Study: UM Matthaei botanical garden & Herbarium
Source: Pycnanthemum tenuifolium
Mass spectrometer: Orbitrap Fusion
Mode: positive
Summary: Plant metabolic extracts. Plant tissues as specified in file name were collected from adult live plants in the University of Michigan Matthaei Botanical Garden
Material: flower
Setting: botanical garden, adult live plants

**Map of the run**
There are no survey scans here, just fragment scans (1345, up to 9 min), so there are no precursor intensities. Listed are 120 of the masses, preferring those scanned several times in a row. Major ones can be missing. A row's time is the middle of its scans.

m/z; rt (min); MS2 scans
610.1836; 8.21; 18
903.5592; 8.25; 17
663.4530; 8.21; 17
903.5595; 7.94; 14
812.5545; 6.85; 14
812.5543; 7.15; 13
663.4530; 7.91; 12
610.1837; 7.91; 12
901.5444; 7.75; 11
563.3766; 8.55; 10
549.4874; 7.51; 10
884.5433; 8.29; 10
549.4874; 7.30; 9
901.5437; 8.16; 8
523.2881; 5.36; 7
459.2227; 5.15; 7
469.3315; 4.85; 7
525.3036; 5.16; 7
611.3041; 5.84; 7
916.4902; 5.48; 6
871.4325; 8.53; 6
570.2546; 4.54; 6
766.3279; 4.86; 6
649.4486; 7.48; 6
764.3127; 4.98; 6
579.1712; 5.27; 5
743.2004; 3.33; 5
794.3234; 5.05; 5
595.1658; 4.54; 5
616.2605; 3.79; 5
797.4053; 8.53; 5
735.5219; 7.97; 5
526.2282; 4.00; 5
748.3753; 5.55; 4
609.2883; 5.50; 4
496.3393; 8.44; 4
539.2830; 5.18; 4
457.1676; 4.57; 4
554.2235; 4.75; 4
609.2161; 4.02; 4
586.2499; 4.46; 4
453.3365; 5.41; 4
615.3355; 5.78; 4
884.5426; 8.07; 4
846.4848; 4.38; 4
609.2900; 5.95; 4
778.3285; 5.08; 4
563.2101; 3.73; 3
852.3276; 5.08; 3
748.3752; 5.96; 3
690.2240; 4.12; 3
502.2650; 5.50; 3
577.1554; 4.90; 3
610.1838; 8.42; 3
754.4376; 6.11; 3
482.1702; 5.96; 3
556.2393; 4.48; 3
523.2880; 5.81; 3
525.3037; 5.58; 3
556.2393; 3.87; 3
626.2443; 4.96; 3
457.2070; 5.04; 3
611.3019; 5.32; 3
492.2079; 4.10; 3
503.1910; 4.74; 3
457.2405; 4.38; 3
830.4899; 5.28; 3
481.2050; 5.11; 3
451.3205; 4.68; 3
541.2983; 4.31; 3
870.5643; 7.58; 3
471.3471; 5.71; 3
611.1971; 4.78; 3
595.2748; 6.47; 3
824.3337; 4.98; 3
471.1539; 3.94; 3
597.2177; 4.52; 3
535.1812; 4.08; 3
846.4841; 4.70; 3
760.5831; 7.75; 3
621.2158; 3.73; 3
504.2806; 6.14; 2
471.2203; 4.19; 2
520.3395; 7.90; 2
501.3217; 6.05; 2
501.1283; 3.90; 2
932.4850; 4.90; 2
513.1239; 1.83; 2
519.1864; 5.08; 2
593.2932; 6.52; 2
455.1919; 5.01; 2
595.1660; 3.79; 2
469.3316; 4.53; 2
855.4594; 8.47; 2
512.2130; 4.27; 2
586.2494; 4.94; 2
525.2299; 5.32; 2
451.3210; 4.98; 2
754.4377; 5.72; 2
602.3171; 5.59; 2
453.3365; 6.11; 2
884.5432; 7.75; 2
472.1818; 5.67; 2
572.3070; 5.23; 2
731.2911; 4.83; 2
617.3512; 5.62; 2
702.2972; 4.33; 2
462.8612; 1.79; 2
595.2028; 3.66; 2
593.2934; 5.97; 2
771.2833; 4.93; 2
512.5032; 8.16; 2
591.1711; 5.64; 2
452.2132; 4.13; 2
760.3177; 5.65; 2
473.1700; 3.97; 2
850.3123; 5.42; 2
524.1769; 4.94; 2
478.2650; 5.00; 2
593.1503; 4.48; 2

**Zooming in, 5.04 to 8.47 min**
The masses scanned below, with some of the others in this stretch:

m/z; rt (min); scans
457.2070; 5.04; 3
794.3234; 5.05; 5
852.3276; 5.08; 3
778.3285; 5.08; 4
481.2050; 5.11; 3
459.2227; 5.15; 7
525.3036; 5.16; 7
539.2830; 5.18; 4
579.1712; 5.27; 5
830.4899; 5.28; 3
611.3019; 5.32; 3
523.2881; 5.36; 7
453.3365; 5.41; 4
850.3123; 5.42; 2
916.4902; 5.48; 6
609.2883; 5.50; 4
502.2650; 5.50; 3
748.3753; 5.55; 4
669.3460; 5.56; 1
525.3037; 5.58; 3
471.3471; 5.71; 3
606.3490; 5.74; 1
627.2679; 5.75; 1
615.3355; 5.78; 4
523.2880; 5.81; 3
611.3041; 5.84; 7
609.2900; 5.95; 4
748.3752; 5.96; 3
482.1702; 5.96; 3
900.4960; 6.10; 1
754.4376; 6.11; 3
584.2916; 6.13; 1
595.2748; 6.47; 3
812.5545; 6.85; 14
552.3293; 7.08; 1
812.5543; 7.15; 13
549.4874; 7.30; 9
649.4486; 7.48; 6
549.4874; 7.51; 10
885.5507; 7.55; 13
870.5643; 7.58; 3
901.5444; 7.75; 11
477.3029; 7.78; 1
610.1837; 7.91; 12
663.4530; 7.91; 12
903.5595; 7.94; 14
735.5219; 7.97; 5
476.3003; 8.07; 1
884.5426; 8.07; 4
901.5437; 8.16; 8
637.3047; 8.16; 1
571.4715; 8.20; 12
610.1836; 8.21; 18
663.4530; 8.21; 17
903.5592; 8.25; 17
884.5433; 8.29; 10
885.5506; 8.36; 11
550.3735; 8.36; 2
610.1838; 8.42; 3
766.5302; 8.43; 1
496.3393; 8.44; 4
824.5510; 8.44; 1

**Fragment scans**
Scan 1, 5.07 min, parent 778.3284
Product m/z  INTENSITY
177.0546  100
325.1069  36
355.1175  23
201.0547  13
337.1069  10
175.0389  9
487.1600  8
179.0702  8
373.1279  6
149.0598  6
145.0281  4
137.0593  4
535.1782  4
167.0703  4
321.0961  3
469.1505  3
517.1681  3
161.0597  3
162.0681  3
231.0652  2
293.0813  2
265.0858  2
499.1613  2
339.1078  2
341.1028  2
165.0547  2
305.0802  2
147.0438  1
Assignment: Likely formula C38H48O16 ([M+NH4]+, ion C38H52NO16+). Estimated probability 0.95. Likely class: Lignan glycosides.
Peak assignments: 487.1600 = C25H27O10+ | 373.1279 = C20H21O7+ | 355.1175 = C20H19O6+ | 337.1069 = C20H17O5+ | 325.1069 = C19H17O5+ | 201.0547 = C12H9O3+ | 179.0702 = C10H11O3+ | 177.0546 = C10H9O3+ | 175.0389 = C10H7O3+ | 149.0598 = C9H9O2+ | 145.0281 = C9H5O2+ | 137.0593 = C8H9O2+

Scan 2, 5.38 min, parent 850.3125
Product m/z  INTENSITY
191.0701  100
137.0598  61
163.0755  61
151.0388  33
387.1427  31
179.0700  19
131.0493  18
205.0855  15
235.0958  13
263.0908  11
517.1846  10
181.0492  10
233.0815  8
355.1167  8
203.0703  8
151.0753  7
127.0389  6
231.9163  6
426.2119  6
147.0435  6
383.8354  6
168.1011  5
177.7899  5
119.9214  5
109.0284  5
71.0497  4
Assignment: Likely formula C40H48O19 ([M+NH4]+, ion C40H52NO19+). Estimated probability 0.93.
Peak assignments: 517.1846 = C30H29O8+ | 426.2119 = C21H32NO8+ | 387.1427 = C21H23O7+ | 355.1167 = C20H19O6+ | 263.0908 = C14H15O5+ | 235.0958 = C13H15O4+ | 233.0815 = C13H13O4+ | 205.0855 = C12H13O3+ | 203.0703 = C12H11O3+ | 191.0701 = C11H11O3+ | 181.0492 = C9H9O4+ | 179.0700 = C10H11O3+ | 168.1011 = C9H14NO2+ | 163.0755 = C10H11O2+ | 151.0753 = C9H11O2+ | 151.0388 = C8H7O3+ | 147.0435 = C9H7O2+ | 137.0598 = C8H9O2+ | 131.0493 = C9H7O+ | 127.0389 = C6H7O3+ | 109.0284 = C6H5O2+ | 71.0497 = C4H7O+

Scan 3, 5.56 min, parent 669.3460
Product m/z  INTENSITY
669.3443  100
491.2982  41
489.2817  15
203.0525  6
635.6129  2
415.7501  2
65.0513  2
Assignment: Likely formula C32H54O13 ([M+Na]+, ion C32H54NaO13+). Estimated probability 0.99. Likely class: Prenol lipids.
Peak assignments: 669.3443 = C32H54NaO13+ precursor | 489.2817 = C26H42NaO7+ | 203.0525 = C6H12NaO6+
Possible structures for C32H54O13 [M+Na]+ (probability): Lyciumoside VIII, C=CC(C)(CCC=C(C)CCC=C(C)C(O)CC=C(C)COC1OC(CO)C(O)C(O)C1O)OC1OC(CO)C(O)C(O)C1O: 0.10 | other: 0.90

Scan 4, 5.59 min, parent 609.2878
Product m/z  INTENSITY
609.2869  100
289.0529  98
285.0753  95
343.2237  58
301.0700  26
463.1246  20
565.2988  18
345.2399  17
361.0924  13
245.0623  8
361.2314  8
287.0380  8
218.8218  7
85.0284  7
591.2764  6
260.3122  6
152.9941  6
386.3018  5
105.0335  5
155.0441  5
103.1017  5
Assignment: Likely formula C29H46O12 ([M+Na]+, ion C29H46NaO12+). Estimated probability 0.99.
Peak assignments: 609.2869 = C29H46NaO12+ precursor | 591.2764 = C29H44NaO11+ | 565.2988 = C28H46NaO10+ | 345.2399 = C20H34NaO3+ | 343.2237 = C20H32NaO3+ | 301.0700 = C16H13O6+ | 289.0529 = C9H14NaO9+ | 287.0380 = C9H12NaO9+ | 285.0753 = C16H13O5+ | 245.0623 = C8H14NaO7+ | 105.0335 = C7H5O+ | 85.0284 = C4H5O2+

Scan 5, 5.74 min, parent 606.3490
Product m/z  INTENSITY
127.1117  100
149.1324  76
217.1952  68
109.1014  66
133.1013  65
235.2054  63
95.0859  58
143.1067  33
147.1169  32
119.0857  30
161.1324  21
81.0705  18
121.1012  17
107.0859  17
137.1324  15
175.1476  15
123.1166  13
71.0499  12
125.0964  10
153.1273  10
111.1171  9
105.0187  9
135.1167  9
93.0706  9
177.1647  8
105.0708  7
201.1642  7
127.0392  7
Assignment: Likely formula C29H48O12 ([M+NH4]+, ion C29H52NO12+). Estimated probability 0.99. Likely class: Prenol lipids.
Peak assignments: 235.2054 = C16H27O+ | 217.1952 = C16H25+ | 201.1642 = C15H21+ | 177.1647 = C13H21+ | 175.1476 = C13H19+ | 161.1324 = C12H17+ | 153.1273 = C10H17O+ | 149.1324 = C11H17+ | 147.1169 = C11H15+ | 143.1067 = C8H15O2+ | 137.1324 = C10H17+ | 135.1167 = C10H15+ | 133.1013 = C10H13+ | 127.1117 = C8H15O+ | 127.0392 = C6H7O3+ | 125.0964 = C8H13O+ | 123.1166 = C9H15+ | 121.1012 = C9H13+ | 119.0857 = C9H11+ | 111.1171 = C8H15+ | 109.1014 = C8H13+ | 107.0859 = C8H11+ | 105.0708 = C8H9+ | 105.0187 = C3H5O4+ | 95.0859 = C7H11+ | 93.0706 = C7H9+ | 81.0705 = C6H9+ | 71.0499 = C4H7O+

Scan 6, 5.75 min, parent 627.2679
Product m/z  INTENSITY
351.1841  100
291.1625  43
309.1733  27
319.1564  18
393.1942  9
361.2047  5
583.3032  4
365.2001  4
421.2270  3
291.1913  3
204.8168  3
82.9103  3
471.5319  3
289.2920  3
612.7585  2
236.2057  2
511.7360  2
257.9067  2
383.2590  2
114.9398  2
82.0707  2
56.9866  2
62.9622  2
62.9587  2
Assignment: Tentative composition C30H43O14+. This scan alone may not settle the call.

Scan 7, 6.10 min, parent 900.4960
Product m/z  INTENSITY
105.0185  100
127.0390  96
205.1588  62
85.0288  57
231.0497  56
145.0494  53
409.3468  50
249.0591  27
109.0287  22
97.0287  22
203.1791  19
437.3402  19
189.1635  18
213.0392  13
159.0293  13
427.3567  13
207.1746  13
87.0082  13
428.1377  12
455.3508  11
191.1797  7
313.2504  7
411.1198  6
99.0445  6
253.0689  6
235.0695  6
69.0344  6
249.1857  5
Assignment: Likely formula C45H70O17 ([M+NH4]+, ion C45H74NO17+). Estimated probability 0.98.
Peak assignments: 455.3508 = C30H47O3+ | 437.3402 = C30H45O2+ | 428.1377 = C15H26NO13+ | 427.3567 = C29H47O2+ | 409.3468 = C29H45O+ | 249.1857 = C16H25O2+ | 231.0497 = C9H11O7+ | 213.0392 = C9H9O6+ | 207.1746 = C14H23O+ | 205.1588 = C14H21O+ | 203.1791 = C15H23+ | 191.1797 = C14H23+ | 189.1635 = C14H21+ | 159.0293 = C6H7O5+ | 145.0494 = C6H9O4+ | 127.0390 = C6H7O3+ | 109.0287 = C6H5O2+ | 105.0185 = C3H5O4+ | 99.0445 = C5H7O2+ | 97.0287 = C5H5O2+ | 87.0082 = C3H3O3+ | 85.0288 = C4H5O2+ | 69.0344 = C4H5O+

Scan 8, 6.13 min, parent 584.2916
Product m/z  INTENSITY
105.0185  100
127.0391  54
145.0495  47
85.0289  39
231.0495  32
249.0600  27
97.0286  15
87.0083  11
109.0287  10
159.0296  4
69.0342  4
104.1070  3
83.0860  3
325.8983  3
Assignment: By mass alone: 127.0391 C6H7O3+, 109.0287 C6H5O2+, 105.0185 C3H5O4+, 97.0286 C5H5O2+, 87.0083 C3H3O3+, 85.0289 C4H5O2+. Formula: undetermined. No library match.

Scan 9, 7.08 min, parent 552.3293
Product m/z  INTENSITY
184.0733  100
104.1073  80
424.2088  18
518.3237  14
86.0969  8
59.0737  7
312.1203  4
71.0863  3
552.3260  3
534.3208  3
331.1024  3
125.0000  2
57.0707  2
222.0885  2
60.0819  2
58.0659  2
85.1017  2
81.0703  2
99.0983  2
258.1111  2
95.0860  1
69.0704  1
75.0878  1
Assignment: Tentatively the lipid LPC 18:2;O2 (C26H50NO9P, [M+H]+). Estimated probability 0.89.
Peak assignments: 552.3260 = C26H51NO9P+ precursor | 424.2088 = C18H35NO8P+ | 312.1203 = C11H23NO7P+ | 184.0733 = C5H15NO4P+ | 104.1073 = C5H14NO+ | 86.0969 = C5H12N+

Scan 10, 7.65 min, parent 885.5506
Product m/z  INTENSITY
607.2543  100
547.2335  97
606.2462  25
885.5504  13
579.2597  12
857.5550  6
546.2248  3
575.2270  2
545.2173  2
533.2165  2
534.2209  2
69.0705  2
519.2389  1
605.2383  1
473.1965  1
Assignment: Tentatively Pheophytin-b, C=Cc1c(C)c2cc3nc(c4c5[nH]c(cc6nc(cc1[nH]2)C(C=O)=C6CC)c(C)c5C(=O)C4C(=O)OC)C(CCC(=O)OCC=C(C)CCCC(C)CCCC(C)CCCC(C)C)C3C or a related isomer (C55H72N4O6, [M+H]+). Estimated probability 0.67. Likely class: Tetrapyrroles and derivatives.
Peak assignments: 885.5504 = C55H73N4O6+ precursor | 857.5550 = C54H73N4O5+ | 607.2543 = C35H35N4O6+ | 606.2462 = C35H34N4O6+• | 579.2597 = C34H35N4O5+ | 547.2335 = C33H31N4O4+

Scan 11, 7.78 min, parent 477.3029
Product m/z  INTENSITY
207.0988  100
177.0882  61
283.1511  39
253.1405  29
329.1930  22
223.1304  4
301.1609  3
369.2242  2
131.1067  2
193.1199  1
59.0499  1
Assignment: Formula: undetermined. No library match.

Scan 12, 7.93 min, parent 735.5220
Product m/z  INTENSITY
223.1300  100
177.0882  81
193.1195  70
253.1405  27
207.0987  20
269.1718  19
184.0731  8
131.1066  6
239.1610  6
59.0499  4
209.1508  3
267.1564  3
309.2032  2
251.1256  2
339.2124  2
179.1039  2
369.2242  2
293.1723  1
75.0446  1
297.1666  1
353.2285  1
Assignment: Tentative formulas, best first: C37H76NaO12+, score 0.16. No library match.

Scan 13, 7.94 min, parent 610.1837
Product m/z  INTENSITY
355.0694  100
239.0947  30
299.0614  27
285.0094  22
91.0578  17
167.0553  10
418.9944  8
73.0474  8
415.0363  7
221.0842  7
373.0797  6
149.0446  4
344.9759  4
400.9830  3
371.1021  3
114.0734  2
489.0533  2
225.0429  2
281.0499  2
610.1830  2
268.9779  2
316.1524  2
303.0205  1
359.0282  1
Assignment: Likely siloxane background ion. Estimated probability 0.95.

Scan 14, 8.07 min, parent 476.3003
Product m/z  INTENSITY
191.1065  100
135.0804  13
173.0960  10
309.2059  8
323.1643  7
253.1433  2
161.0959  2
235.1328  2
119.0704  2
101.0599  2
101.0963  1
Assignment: Likely CCCCOCCOCC(O)COc1ccc(C(C)(C)c2ccc(OCC3CO3)cc2)cc1 (C27H38O6, [M+NH4]+). Estimated probability 0.78. Likely class: Benzene and substituted derivatives.
Peak assignments: 309.2059 = C18H29O4+ | 191.1065 = C12H15O2+ | 173.0960 = C12H13O+ | 135.0804 = C9H11O+
Possible structures for C27H38O6 [M+NH4]+ (probability): CCCCOCCOCC(O)COc1ccc(C(C)(C)c2ccc(OCC3CO3)cc2)cc1: 0.78 | other: 0.22

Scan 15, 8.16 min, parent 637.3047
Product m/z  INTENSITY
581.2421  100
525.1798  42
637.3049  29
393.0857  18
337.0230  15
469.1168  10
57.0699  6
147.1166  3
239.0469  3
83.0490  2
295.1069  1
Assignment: Likely formula C37H40N4O6 ([M+H]+, ion C37H41N4O6+). This scan alone may not settle the call. Estimated probability 0.77.
Peak assignments: 637.3049 = C37H41N4O6+ precursor | 581.2421 = C33H33N4O6+ | 525.1798 = C29H25N4O6+ | 469.1168 = C25H17N4O6+ | 393.0857 = C24H13N2O4+ | 57.0699 = C4H9+
Possible structures for C37H40N4O6 [M+H]+ (probability): C=Cc1c(C)c2cc3nc(c(CC(=O)OC)c4nc(cc5[nH]c(cc1[nH]2)c(C)c5CC)C(C)=C4C(=O)OC)C(=CCC(=O)OC)C3C: 0.19 | other: 0.81

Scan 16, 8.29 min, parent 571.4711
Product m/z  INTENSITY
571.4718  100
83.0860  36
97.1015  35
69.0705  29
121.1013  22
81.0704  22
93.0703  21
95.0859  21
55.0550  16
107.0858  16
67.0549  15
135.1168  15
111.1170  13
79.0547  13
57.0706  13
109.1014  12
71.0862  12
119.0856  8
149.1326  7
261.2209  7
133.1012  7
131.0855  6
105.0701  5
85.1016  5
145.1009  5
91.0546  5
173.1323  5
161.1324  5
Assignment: Tentative composition C37H63O4+.
Peak assignments: 571.4718 = C37H63O4+ precursor | 261.2209 = C18H29O+ | 173.1323 = C13H17+ | 161.1324 = C12H17+ | 149.1326 = C11H17+ | 145.1009 = C11H13+ | 135.1168 = C10H15+ | 133.1012 = C10H13+ | 131.0855 = C10H11+ | 121.1013 = C9H13+ | 119.0856 = C9H11+ | 111.1170 = C8H15+ | 109.1014 = C8H13+ | 107.0858 = C8H11+ | 105.0701 = C8H9+ | 97.1015 = C7H13+ | 95.0859 = C7H11+ | 93.0703 = C7H9+ | 91.0546 = C7H7+ | 85.1016 = C6H13+ | 83.0860 = C6H11+ | 81.0704 = C6H9+ | 79.0547 = C6H7+ | 71.0862 = C5H11+ | 69.0705 = C5H9+ | 67.0549 = C5H7+ | 57.0706 = C4H9+ | 55.0550 = C4H7+

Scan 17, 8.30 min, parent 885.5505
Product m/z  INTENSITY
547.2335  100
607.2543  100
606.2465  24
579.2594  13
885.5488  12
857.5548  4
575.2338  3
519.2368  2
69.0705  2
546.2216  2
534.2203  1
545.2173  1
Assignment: Tentatively Pheophytin-b, C=Cc1c(C)c2cc3nc(c4c5[nH]c(cc6nc(cc1[nH]2)C(C=O)=C6CC)c(C)c5C(=O)C4C(=O)OC)C(CCC(=O)OCC=C(C)CCCC(C)CCCC(C)CCCC(C)C)C3C or a related isomer (C55H72N4O6, [M+H]+). Estimated probability 0.67. Likely class: Tetrapyrroles and derivatives.
Peak assignments: 885.5488 = C55H73N4O6+ precursor | 857.5548 = C54H73N4O5+ | 607.2543 = C35H35N4O6+ | 606.2465 = C35H34N4O6+• | 579.2594 = C34H35N4O5+ | 547.2335 = C33H31N4O4+

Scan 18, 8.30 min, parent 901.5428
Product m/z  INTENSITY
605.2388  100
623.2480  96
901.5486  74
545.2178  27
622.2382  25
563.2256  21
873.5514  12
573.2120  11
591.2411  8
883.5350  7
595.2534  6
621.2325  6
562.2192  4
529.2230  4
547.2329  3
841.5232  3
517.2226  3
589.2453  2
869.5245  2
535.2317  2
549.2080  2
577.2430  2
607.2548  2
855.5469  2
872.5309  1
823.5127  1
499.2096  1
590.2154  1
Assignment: Tentative composition C55H73N4O7+. Estimated probability 0.64.
Peak assignments: 901.5486 = C55H73N4O7+ precursor | 883.5350 = C55H71N4O6+ | 873.5514 = C54H73N4O6+ | 623.2480 = C35H35N4O7+ | 621.2325 = C35H33N4O7+ | 605.2388 = C35H33N4O6+ | 595.2534 = C34H35N4O6+ | 573.2120 = C34H29N4O5+ | 545.2178 = C33H29N4O4+
Possible structures for C55H72N4O7 [M+H]+ (probability): C=CC1=C(C)C2=NC1=CC1=NC(=C(CC)C1=CO)C=c1[nH]c3c(c1C)C(=O)C(O)(C(=O)OC)C=3C1=NC(=C2)C(C)C1CCC(=O)OCC=C(C)CCCC(C)CCCC(C)CCCC(C)C: 0.50 | other: 0.50

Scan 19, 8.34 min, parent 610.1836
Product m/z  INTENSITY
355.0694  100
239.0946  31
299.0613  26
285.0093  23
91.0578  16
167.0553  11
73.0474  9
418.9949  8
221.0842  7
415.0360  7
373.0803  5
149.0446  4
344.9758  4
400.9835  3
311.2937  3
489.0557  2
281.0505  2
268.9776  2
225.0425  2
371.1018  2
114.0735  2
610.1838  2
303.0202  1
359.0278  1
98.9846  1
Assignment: Likely siloxane background ion. Estimated probability 0.95.

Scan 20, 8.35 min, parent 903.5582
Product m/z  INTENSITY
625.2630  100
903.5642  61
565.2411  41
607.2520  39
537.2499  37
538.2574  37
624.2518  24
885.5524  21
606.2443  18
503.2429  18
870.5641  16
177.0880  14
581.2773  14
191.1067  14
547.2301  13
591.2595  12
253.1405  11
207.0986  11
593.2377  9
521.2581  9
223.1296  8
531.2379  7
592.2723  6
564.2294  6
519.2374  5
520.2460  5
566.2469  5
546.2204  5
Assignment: Tentatively C=Cc1c(C)c2cc3nc(c4c5nc(cc6[nH]c(cc1[nH]2)c(C)c6CC)C(C)=C5C(=O)OC4(O)C(=O)OC)C(CCC(=O)OCC=C(C)CCCC(C)CCCC(C)CCCC(C)C)C3C or a related isomer (C55H74N4O7, [M+H]+). Estimated probability 0.60.
Peak assignments: 903.5642 = C55H75N4O7+ precursor | 885.5524 = C55H73N4O6+ | 625.2630 = C35H37N4O7+ | 607.2520 = C35H35N4O6+ | 606.2443 = C35H34N4O6+• | 593.2377 = C34H33N4O6+ | 592.2723 = C37H38NO6+ | 591.2595 = C35H35N4O5+ | 581.2773 = C34H37N4O5+ | 547.2301 = C30H33N3O7+• | 537.2499 = C32H33N4O4+ | 253.1405 = C9H21N2O6+ | 223.1296 = C8H19N2O5+ | 207.0986 = C7H15N2O5+ | 191.1067 = C12H15O2+

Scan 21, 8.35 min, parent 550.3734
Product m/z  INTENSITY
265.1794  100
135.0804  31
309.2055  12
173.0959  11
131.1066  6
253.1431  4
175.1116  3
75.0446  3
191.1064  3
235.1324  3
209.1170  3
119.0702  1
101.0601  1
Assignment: [M+NH4]+ of C31H48O7; best candidate, uncertain: CCCCOCCOCC(O)COc1ccc(C(C)(C)c2ccc(OCC(O)COCCCC)cc2)cc1. Estimated probability 0.65.
Peak assignments: 309.2055 = C18H29O4+ | 265.1794 = C16H25O3+ | 253.1431 = C14H21O4+ | 173.0959 = C12H13O+ | 135.0804 = C9H11O+ | 131.1066 = C7H15O2+
Possible structures for C31H48O7 [M+NH4]+ (probability): CCCCOCCOCC(O)COc1ccc(C(C)(C)c2ccc(OCC(O)COCCCC)cc2)cc1: 0.65 | CC(C)COCCOCC(O)COc1ccc(C(C)(C)c2ccc(OCC(O)COCC(C)C)cc2)cc1 (in silico): 0.03 | other: 0.32

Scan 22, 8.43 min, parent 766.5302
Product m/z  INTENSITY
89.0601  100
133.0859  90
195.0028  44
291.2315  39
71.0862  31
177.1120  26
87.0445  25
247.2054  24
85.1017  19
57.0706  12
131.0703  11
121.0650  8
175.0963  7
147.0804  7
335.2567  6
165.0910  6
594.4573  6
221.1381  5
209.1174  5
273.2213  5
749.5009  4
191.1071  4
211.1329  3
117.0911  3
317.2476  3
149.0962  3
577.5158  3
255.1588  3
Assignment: Tentatively CCCCCCCCCc1ccc(OCCOCCOCCOCCOCCOCCOCCOCCOCCOCCOCCOCCO)cc1 or a related isomer (C39H72O13, [M+NH4]+). Estimated probability 0.52.
Peak assignments: 749.5009 = C39H73O13+ | 594.4573 = C31H64NO9+ | 335.2567 = C21H35O3+ | 291.2315 = C19H31O2+ | 273.2213 = C19H29O+ | 247.2054 = C17H27O+ | 221.1381 = C10H21O5+ | 209.1174 = C12H17O3+ | 177.1120 = C8H17O4+ | 175.0963 = C8H15O4+ | 165.0910 = C10H13O2+ | 147.0804 = C10H11O+ | 133.0859 = C6H13O3+ | 131.0703 = C6H11O3+ | 121.0650 = C8H9O+ | 89.0601 = C4H9O2+ | 87.0445 = C4H7O2+ | 85.1017 = C6H13+ | 71.0862 = C5H11+ | 57.0706 = C4H9+
Possible structures for C39H72O13 [M+NH4]+ (probability): CCCCCCCCCc1ccc(OCCOCCOCCOCCOCCOCCOCCOCCOCCOCCOCCOCCO)cc1: 0.33 | CCCCCCC(C)(C)c1ccc(OCCOCCOCCOCCOCCOCCOCCOCCOCCOCCOCCOCCO)cc1: 0.04 | other: 0.63

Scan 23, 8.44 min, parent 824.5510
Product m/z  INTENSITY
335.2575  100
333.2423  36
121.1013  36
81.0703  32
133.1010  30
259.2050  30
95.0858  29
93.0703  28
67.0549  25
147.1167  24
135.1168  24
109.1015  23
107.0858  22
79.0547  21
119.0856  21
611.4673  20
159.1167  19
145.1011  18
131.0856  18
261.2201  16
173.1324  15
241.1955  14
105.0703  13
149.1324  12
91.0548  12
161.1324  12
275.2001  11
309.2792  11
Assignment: Tentative composition C45H78NO12+. This ion alone may not settle the call. Estimated probability 0.81.
Peak assignments: 611.4673 = C39H63O5+ | 335.2575 = C21H35O3+ | 333.2423 = C21H33O3+ | 309.2792 = C20H37O2+ | 275.2001 = C18H27O2+ | 261.2201 = C18H29O+ | 259.2050 = C18H27O+ | 241.1955 = C18H25+ | 173.1324 = C13H17+ | 161.1324 = C12H17+ | 159.1167 = C12H15+ | 149.1324 = C11H17+ | 147.1167 = C11H15+ | 145.1011 = C11H13+ | 135.1168 = C10H15+ | 133.1010 = C10H13+ | 131.0856 = C10H11+ | 121.1013 = C9H13+ | 119.0856 = C9H11+ | 109.1015 = C8H13+ | 107.0858 = C8H11+ | 105.0703 = C8H9+ | 95.0858 = C7H11+ | 93.0703 = C7H9+ | 91.0548 = C7H7+ | 81.0703 = C6H9+ | 79.0547 = C6H7+ | 67.0549 = C5H7+

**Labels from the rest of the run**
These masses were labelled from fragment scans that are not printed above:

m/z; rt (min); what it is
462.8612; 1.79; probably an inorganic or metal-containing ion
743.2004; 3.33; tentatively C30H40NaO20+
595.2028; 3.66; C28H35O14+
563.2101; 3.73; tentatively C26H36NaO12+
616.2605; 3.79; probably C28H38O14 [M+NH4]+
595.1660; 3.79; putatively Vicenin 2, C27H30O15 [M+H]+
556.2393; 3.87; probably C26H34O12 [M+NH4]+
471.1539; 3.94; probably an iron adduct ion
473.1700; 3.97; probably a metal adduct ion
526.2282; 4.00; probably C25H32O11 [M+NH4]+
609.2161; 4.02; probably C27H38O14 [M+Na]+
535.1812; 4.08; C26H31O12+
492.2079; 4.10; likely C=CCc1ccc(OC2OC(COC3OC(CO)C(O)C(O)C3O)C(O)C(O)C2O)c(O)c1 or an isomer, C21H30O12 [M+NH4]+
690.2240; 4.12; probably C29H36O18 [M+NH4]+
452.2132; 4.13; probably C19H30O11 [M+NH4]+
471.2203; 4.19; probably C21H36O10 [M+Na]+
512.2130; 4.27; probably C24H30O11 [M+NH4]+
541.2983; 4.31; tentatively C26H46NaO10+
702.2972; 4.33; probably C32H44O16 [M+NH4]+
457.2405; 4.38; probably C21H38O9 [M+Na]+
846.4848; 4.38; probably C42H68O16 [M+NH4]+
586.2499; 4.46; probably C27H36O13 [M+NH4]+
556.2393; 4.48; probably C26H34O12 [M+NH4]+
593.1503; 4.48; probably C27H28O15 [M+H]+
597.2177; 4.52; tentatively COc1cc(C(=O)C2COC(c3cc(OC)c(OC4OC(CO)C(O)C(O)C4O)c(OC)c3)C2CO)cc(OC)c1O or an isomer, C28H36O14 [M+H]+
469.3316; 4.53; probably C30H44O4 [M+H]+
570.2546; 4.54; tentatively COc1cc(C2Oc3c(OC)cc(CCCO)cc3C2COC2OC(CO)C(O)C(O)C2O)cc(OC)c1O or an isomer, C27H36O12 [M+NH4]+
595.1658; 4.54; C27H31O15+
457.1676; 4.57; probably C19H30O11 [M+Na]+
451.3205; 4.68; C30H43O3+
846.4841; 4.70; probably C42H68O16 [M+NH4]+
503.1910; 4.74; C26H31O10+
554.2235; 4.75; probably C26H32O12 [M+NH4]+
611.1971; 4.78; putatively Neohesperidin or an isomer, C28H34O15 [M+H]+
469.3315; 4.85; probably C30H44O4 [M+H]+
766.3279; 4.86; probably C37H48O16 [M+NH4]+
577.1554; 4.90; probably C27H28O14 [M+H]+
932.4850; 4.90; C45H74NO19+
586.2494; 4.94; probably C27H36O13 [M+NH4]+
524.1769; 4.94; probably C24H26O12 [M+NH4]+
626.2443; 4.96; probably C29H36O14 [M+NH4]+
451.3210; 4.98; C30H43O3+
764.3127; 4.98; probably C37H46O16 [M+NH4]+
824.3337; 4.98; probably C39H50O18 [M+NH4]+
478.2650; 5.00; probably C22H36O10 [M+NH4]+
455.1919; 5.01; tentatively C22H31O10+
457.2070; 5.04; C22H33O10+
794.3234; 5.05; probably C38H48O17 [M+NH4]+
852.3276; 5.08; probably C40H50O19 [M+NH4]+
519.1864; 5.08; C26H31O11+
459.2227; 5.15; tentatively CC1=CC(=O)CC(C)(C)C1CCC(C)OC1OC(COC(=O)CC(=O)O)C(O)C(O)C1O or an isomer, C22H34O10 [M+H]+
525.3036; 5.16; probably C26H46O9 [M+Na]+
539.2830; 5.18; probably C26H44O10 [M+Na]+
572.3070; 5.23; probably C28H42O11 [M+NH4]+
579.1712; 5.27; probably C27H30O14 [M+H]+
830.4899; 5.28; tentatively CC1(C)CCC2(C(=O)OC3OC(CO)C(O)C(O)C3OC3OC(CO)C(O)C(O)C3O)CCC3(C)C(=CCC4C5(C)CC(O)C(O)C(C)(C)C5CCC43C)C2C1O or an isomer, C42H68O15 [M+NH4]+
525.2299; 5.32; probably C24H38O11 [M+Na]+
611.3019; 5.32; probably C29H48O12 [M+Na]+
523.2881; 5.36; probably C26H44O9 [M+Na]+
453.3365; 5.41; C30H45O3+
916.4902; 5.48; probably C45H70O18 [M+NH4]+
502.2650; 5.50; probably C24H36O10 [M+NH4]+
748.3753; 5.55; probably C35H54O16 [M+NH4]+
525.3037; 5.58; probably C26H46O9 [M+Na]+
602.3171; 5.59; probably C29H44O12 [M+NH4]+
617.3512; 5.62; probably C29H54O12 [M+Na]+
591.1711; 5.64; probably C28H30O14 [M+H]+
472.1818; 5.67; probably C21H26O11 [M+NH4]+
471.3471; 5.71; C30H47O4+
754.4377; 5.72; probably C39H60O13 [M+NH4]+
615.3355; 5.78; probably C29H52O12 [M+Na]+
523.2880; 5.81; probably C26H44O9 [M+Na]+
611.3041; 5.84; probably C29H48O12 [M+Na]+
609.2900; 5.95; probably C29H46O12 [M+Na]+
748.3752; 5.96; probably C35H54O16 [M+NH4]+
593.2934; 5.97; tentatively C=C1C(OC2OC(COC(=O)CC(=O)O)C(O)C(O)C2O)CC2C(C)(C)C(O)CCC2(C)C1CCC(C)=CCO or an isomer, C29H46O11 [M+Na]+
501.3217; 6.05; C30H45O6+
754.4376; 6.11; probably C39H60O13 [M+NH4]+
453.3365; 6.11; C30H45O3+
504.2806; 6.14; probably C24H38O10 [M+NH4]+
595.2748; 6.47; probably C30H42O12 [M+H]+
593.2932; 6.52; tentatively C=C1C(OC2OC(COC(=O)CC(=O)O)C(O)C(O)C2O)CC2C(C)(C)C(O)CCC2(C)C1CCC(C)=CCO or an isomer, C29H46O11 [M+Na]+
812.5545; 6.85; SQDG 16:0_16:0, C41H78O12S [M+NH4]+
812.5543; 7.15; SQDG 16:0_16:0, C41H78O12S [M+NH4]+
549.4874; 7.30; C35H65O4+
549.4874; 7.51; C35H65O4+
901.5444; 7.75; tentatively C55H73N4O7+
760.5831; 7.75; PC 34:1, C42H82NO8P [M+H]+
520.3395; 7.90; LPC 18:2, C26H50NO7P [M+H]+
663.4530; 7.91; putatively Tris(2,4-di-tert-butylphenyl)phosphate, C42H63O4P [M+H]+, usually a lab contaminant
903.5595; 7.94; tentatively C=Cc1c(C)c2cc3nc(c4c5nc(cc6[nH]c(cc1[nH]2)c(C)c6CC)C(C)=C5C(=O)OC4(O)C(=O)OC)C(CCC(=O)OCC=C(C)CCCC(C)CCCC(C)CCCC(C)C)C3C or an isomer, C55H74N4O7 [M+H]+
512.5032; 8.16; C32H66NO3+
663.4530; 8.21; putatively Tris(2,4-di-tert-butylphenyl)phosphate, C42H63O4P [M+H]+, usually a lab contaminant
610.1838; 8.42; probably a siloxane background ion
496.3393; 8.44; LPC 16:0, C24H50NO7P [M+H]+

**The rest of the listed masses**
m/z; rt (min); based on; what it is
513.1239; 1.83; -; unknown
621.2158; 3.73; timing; probably [M+Na]+ of the molecule that gives 616.2605 (C28H38O14)
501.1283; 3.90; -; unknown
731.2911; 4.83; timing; probably [M+H-H2O]+ of the molecule that gives 766.3279 (C37H48O16)
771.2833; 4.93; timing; probably [M+Na]+ of the molecule that gives 766.3279 (C37H48O16)
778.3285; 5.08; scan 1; probably C38H48O16 [M+NH4]+
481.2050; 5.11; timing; probably [M+Na]+ of the molecule that gives 459.2227 (C22H34O10)
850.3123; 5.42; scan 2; probably C40H48O19 [M+NH4]+
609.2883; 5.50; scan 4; probably C29H46O12 [M+Na]+
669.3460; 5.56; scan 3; probably C32H54O13 [M+Na]+
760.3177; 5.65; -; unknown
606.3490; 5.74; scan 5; probably C29H48O12 [M+NH4]+
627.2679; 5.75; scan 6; tentatively C30H43O14+
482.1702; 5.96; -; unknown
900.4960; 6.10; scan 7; probably C45H70O17 [M+NH4]+
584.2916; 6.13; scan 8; unknown
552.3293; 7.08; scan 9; tentatively LPC 18:2;O2, C26H50NO9P [M+H]+
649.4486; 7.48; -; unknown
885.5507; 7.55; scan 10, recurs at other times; tentatively Pheophytin-b or an isomer, C55H72N4O6 [M+H]+ (perhaps background, or a peak's tail)
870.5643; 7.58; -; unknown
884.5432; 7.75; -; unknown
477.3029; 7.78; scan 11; unknown
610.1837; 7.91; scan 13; probably a siloxane background ion
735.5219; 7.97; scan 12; unknown
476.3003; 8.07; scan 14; likely CCCCOCCOCC(O)COc1ccc(C(C)(C)c2ccc(OCC3CO3)cc2)cc1, C27H38O6 [M+NH4]+, usually a lab contaminant
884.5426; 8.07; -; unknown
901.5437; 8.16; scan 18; tentatively C55H73N4O7+
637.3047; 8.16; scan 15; probably C37H40N4O6 [M+H]+
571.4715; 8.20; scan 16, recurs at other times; tentatively C37H63O4+ (perhaps background, or a peak's tail)
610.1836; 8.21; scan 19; probably a siloxane background ion
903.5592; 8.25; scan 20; tentatively C=Cc1c(C)c2cc3nc(c4c5nc(cc6[nH]c(cc1[nH]2)c(C)c6CC)C(C)=C5C(=O)OC4(O)C(=O)OC)C(CCC(=O)OCC=C(C)CCCC(C)CCCC(C)CCCC(C)C)C3C or an isomer, C55H74N4O7 [M+H]+
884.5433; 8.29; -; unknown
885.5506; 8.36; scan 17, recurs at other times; tentatively Pheophytin-b or an isomer, C55H72N4O6 [M+H]+ (perhaps background, or a peak's tail)
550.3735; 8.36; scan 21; tentatively CCCCOCCOCC(O)COc1ccc(C(C)(C)c2ccc(OCC(O)COCCCC)cc2)cc1, C31H48O7 [M+NH4]+, usually a lab contaminant
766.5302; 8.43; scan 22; tentatively CCCCCCCCCc1ccc(OCCOCCOCCOCCOCCOCCOCCOCCOCCOCCOCCOCCO)cc1 or an isomer, C39H72O13 [M+NH4]+, usually a lab contaminant
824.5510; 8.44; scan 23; tentatively C45H78NO12+
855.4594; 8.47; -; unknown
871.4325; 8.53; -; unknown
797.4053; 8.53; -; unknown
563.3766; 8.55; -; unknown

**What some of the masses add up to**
- At 3.79 min, 2 masses probably come from one molecule, C28H38O14: 616.2605 [M+NH4]+ and 621.2158 [M+Na]+.
- At 4.86 min, 3 masses probably come from one molecule, C37H48O16: 766.3279 [M+NH4]+, 771.2833 [M+Na]+ and 731.2911 [M+H-H2O]+.
- At 5.15 min, 2 masses probably come from one molecule, tentatively CC1=CC(=O)CC(C)(C)C1CCC(C)OC1OC(COC(=O)CC(=O)O)C(O)C(O)C1O or an isomer (C22H34O10): 459.2227 [M+H]+ and 481.2050 [M+Na]+.